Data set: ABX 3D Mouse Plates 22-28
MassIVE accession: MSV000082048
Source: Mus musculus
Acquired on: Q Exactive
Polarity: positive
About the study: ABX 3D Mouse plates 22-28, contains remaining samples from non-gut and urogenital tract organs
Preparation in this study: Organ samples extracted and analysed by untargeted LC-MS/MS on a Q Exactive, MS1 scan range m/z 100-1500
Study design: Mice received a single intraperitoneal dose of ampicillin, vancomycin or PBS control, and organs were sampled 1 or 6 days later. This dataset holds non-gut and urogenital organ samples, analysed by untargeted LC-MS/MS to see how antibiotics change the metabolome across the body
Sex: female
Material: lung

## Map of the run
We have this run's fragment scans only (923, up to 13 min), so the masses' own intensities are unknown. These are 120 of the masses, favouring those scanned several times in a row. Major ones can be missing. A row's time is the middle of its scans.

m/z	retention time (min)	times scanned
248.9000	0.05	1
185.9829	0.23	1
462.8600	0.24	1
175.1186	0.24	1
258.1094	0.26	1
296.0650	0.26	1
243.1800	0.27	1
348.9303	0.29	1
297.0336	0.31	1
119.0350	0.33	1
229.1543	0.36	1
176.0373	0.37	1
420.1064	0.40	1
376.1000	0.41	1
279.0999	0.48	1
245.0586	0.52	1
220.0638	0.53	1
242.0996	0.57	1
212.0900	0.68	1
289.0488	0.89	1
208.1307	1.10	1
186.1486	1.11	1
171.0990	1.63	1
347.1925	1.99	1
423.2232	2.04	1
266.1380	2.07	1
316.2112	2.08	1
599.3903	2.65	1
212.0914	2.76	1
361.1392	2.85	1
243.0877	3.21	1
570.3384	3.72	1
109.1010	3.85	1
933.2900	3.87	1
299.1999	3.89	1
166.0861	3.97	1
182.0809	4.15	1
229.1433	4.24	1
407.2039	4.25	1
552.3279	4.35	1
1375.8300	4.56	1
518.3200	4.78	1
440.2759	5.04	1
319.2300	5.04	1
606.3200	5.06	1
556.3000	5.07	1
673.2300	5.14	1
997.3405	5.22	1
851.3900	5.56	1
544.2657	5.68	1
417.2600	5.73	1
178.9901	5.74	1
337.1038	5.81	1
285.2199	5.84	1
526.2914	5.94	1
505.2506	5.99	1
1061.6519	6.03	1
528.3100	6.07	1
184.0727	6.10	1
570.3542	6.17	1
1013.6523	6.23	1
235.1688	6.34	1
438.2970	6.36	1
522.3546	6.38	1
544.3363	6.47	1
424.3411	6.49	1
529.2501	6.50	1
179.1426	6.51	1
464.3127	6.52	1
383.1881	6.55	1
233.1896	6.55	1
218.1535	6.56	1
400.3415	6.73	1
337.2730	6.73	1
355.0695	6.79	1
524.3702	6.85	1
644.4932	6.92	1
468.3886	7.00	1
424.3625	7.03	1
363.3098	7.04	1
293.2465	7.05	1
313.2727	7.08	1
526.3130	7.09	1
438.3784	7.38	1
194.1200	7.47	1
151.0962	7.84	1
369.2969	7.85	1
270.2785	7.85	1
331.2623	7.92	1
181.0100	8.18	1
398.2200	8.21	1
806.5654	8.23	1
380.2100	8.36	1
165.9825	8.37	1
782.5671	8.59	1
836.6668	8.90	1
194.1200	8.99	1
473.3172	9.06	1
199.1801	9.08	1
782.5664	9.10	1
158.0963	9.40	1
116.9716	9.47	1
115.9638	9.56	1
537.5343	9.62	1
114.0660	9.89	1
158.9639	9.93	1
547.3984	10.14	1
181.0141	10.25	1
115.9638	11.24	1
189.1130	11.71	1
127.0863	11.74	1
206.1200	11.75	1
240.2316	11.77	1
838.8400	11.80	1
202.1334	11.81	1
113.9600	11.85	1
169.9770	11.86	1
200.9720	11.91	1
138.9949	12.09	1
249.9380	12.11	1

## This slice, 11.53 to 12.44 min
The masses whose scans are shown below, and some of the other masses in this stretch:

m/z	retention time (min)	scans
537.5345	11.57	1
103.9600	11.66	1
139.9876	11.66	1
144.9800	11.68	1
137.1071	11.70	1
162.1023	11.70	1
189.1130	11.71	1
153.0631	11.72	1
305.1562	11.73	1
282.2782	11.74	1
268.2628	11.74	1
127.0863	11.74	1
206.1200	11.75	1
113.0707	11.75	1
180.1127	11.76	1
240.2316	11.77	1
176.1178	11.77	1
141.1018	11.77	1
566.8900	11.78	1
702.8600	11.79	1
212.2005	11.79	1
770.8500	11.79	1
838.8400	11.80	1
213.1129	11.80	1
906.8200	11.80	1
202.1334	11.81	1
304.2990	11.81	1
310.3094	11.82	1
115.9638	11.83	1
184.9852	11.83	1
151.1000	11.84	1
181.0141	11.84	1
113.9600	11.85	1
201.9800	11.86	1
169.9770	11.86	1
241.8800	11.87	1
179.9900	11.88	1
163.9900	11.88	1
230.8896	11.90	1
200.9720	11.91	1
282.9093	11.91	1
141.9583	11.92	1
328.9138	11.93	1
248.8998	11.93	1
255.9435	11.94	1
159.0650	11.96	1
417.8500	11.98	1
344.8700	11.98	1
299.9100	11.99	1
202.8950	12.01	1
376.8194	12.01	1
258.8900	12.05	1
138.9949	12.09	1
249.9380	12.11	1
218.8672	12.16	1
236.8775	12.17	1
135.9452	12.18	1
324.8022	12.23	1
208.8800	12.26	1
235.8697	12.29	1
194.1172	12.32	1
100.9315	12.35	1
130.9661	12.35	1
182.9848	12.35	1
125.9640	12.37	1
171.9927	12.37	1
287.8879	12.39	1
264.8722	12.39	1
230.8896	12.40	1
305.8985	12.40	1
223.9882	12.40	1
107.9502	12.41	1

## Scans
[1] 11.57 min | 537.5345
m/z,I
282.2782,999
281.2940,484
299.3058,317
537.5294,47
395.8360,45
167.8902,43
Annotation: [M+H]+ of C34H68N2O2; probably N-[2-(hexadecanoylamino)ethyl]hexadecanamide, CCCCCCCCCCCCCCCC(=O)NCCNC(=O)CCCCCCCCCCCCCCC or a near isomer. Confidence 0.72. Likely class: Fatty Acyls.
Assigned peaks:
  537.5294 C34H69N2O2+ precursor
  299.3058 C18H39N2O+
  282.2782 C18H36NO+
  281.2940 C18H37N2+

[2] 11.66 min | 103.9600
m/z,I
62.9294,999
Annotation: Reads as inorganic or metal-containing ion. This scan alone may not settle the call. Confidence 0.78.

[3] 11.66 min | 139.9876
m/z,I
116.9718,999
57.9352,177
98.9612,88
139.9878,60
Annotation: Reads as inorganic or metal-containing ion. Confidence 0.80.

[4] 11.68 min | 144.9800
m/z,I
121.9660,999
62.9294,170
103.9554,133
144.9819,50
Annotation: Reads as inorganic or metal-containing ion. This scan alone may not settle the call. Confidence 0.71.

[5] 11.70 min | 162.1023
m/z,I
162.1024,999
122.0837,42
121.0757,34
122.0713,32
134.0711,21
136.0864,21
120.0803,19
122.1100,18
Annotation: Ion formula C9H12N3+; adduct and structure open. Confidence 1.00.
Assigned peaks:
  162.1024 C9H12N3+ precursor
  136.0864 C7H10N3+ (C2H2 lost)
  134.0711 C7H8N3+ (C2H4 lost)
  122.0837 C7H10N2+•
  122.0713 C6H8N3+ (C3H4 lost)
  121.0757 C7H9N2+ (C2H3N lost)
  120.0803 C8H10N+ (CH2N2 lost)

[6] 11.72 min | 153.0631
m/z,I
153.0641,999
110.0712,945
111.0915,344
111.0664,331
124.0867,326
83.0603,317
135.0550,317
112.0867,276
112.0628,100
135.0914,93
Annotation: By mass alone: 111.0664 C4H7N4+, 83.0603 C4H7N2+.

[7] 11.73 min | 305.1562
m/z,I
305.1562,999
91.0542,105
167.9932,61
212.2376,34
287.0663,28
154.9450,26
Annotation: Ion formula C12H26NaO7+; adduct and structure open. Another ion of the same compound would help confirm this.

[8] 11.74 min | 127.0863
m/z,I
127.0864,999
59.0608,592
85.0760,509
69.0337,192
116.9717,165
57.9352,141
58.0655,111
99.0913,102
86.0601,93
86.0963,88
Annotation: Ion formula C6H11N2O+; adduct and structure open. Confidence 1.00.
Assigned peaks:
  127.0864 C6H11N2O+ precursor
  99.0913 C5H11N2+ (CO lost)
  86.0601 C4H8NO+ (C2H3N lost)
  85.0760 C4H9N2+ (C2H2O lost)
  69.0337 C4H5O+ (C2H6N2 lost)
  59.0608 C2H7N2+ (C4H4O lost)
  58.0655 C3H8N+ (C3H3NO lost)

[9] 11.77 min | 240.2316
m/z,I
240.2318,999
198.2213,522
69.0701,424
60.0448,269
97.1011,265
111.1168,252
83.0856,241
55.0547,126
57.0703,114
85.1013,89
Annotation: Ion formula C15H30NO+; adduct and structure open. Confidence 1.00.
Assigned peaks:
  240.2318 C15H30NO+ precursor
  198.2213 C13H28N+ (C2H2O lost)
  111.1168 C8H15+
  97.1011 C7H13+
  85.1013 C6H13+
  83.0856 C6H11+
  69.0701 C5H9+
  60.0448 C2H6NO+
  57.0703 C4H9+
  55.0547 C4H7+

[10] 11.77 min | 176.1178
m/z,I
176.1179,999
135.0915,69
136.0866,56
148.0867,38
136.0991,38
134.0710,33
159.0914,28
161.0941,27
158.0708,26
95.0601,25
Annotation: Ion formula C10H14N3+; adduct and structure open. Confidence 0.99.
Assigned peaks:
  176.1179 C10H14N3+ precursor
  161.0941 C9H11N3+•
  159.0914 C10H11N2+ (NH3 lost)
  148.0867 C8H10N3+ (C2H4 lost)
  136.0991 C8H12N2+•
  136.0866 C7H10N3+ (C3H4 lost)
  135.0915 C8H11N2+ (C2H3N lost)
  134.0710 C7H8N3+ (C3H6 lost)
  95.0601 C5H7N2+ (C5H7N lost)

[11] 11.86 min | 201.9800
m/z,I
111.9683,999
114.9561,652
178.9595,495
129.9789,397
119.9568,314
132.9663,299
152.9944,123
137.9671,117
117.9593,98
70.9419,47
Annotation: Reads as inorganic or metal-containing ion. Confidence 0.80.

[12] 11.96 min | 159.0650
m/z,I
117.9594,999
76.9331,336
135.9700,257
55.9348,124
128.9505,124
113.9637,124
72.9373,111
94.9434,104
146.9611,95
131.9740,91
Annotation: Likely formula C7H10O4 ([M+H]+, ion C7H11O4+). Some main peaks are unassigned, so the spectrum may be mixed.

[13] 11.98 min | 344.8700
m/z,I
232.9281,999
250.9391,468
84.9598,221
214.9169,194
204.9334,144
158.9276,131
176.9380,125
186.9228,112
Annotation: Reads as inorganic or metal-containing ion. Confidence 0.80.

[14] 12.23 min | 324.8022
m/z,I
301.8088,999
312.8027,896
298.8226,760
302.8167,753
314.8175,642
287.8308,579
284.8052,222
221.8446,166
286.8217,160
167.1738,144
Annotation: Reads as inorganic or metal-containing ion. Confidence 0.80.

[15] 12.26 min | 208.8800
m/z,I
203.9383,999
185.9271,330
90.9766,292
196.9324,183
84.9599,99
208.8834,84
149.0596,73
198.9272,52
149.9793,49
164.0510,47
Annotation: Reads as inorganic or metal-containing ion. Confidence 0.80.

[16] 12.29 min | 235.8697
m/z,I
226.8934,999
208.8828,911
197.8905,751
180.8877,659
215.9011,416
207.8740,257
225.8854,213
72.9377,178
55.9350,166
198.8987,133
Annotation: Reads as inorganic or metal-containing ion. Confidence 0.80.

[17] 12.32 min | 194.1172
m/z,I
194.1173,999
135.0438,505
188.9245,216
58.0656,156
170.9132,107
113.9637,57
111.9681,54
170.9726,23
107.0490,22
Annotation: Tentatively (4-carboxyphenyl)methyl-trimethylazanium, C[N+](C)(C)Cc1ccc(C(=O)O)cc1 or a related isomer (C11H16NO2, [M]+). Confidence 0.51.
Possible structures for C11H16NO2 [M]+ (probability):
  (4-carboxyphenyl)methyl-trimethylazanium, C[N+](C)(C)Cc1ccc(C(=O)O)cc1, p=0.40
  (3-carboxyphenyl)methyl-trimethylazanium, C[N+](C)(C)Cc1cccc(C(=O)O)c1, p=0.03
  something else, p=0.57
Assigned peaks:
  194.1173 C11H16NO2+ precursor
  135.0438 C8H7O2+ (C3H9N lost)
  107.0490 C7H7O+ (C4H9NO lost)
  58.0656 C3H8N+

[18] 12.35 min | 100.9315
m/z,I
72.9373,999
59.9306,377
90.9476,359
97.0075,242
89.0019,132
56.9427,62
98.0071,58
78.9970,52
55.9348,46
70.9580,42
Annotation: Reads as inorganic or metal-containing ion. Confidence 0.80.

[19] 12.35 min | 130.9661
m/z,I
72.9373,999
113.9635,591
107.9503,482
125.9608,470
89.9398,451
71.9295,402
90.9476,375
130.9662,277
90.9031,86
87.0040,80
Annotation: Reads as inorganic or metal-containing ion. Confidence 0.80.

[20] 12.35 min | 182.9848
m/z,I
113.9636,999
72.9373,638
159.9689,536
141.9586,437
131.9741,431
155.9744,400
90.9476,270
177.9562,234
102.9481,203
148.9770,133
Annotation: Reads as inorganic or metal-containing ion. Confidence 0.80.

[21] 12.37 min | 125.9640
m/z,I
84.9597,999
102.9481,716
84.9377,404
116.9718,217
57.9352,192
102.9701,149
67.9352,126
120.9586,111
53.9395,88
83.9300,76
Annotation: Reads as inorganic or metal-containing ion. Confidence 0.80.

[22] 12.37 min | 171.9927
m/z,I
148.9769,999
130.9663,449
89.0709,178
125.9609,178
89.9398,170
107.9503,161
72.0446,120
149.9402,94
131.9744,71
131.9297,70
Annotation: Reads as inorganic or metal-containing ion. Confidence 0.80.

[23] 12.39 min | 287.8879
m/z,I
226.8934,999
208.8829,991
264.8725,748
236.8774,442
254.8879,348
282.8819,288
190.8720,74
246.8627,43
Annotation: Reads as inorganic or metal-containing ion. Confidence 0.80.

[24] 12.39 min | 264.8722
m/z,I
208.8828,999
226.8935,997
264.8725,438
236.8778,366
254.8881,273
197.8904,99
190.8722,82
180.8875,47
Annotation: Reads as inorganic or metal-containing ion. Confidence 0.80.

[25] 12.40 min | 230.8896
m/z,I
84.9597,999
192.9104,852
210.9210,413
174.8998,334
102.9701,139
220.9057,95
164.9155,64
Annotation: Reads as inorganic or metal-containing ion. Confidence 0.80.

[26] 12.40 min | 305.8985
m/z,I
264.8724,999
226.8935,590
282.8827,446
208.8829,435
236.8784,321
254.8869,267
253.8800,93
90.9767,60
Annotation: Reads as inorganic or metal-containing ion. Confidence 0.80.

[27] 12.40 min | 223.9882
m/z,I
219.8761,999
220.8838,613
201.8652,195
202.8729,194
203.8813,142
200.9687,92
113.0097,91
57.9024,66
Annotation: Reads as inorganic or metal-containing ion. Confidence 0.80.

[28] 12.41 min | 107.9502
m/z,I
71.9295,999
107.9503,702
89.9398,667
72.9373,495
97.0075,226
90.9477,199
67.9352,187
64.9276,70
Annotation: Reads as inorganic or metal-containing ion. Confidence 0.80.

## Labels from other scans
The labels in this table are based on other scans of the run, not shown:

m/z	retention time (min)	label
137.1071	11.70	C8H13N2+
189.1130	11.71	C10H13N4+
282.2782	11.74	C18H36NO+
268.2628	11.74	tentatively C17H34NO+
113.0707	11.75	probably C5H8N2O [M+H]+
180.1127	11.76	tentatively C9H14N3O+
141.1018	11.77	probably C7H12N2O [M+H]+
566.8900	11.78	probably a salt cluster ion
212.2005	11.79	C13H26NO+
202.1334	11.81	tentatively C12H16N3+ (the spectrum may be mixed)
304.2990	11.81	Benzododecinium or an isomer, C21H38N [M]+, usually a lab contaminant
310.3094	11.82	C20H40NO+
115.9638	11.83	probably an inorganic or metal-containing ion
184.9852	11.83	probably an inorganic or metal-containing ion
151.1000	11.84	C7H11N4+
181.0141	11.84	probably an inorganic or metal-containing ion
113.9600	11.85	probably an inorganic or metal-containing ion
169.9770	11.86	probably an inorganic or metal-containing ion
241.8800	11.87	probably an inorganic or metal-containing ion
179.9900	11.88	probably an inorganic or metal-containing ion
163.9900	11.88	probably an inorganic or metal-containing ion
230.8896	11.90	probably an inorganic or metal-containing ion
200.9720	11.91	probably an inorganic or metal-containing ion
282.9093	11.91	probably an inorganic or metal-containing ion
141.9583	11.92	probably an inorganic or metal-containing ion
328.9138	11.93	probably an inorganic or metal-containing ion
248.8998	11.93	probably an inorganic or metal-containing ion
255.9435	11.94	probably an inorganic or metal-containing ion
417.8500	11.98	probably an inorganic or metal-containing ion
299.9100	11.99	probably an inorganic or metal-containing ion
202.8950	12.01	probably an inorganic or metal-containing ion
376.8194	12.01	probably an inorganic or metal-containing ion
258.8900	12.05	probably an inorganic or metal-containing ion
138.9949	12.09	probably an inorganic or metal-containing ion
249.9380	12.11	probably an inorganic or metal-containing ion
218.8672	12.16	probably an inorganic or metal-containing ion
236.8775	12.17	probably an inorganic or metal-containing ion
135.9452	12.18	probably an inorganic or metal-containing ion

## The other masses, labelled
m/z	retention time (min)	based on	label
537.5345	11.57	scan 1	likely N-[2-(hexadecanoylamino)ethyl]hexadecanamide or an isomer, C34H68N2O2 [M+H]+, usually a lab contaminant
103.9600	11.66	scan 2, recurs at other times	probably an inorganic or metal-containing ion (perhaps background, or a peak's tail)
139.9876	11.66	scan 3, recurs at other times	probably an inorganic or metal-containing ion (perhaps background, or a peak's tail)
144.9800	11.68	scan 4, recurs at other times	probably an inorganic or metal-containing ion (perhaps background, or a peak's tail)
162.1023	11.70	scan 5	C9H12N3+
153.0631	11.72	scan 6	unknown
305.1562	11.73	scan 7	probably C12H26NaO7+
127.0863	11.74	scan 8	C6H11N2O+
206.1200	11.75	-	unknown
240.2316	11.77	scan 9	C15H30NO+
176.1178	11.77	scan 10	C10H14N3+
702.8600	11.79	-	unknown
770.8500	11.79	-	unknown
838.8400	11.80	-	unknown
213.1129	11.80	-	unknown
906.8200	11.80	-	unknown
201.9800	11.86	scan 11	probably an inorganic or metal-containing ion
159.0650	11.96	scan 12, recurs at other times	probably C7H10O4 [M+H]+ (the spectrum may be mixed) (perhaps background, or a peak's tail)
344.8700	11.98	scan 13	probably an inorganic or metal-containing ion
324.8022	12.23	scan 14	probably an inorganic or metal-containing ion
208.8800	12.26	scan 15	probably an inorganic or metal-containing ion
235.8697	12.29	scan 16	probably an inorganic or metal-containing ion
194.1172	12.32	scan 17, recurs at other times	tentatively (4-carboxyphenyl)methyl-trimethylazanium or an isomer, C11H16NO2 [M]+, usually a lab contaminant (perhaps background, or a peak's tail)
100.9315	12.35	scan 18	probably an inorganic or metal-containing ion
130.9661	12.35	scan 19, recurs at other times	probably an inorganic or metal-containing ion (perhaps background, or a peak's tail)
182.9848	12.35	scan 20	probably an inorganic or metal-containing ion
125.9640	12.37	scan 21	probably an inorganic or metal-containing ion
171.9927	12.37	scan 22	probably an inorganic or metal-containing ion
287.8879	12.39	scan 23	probably an inorganic or metal-containing ion
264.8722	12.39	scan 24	probably an inorganic or metal-containing ion
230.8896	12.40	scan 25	probably an inorganic or metal-containing ion
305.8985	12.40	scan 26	probably an inorganic or metal-containing ion
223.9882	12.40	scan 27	probably an inorganic or metal-containing ion
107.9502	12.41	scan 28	probably an inorganic or metal-containing ion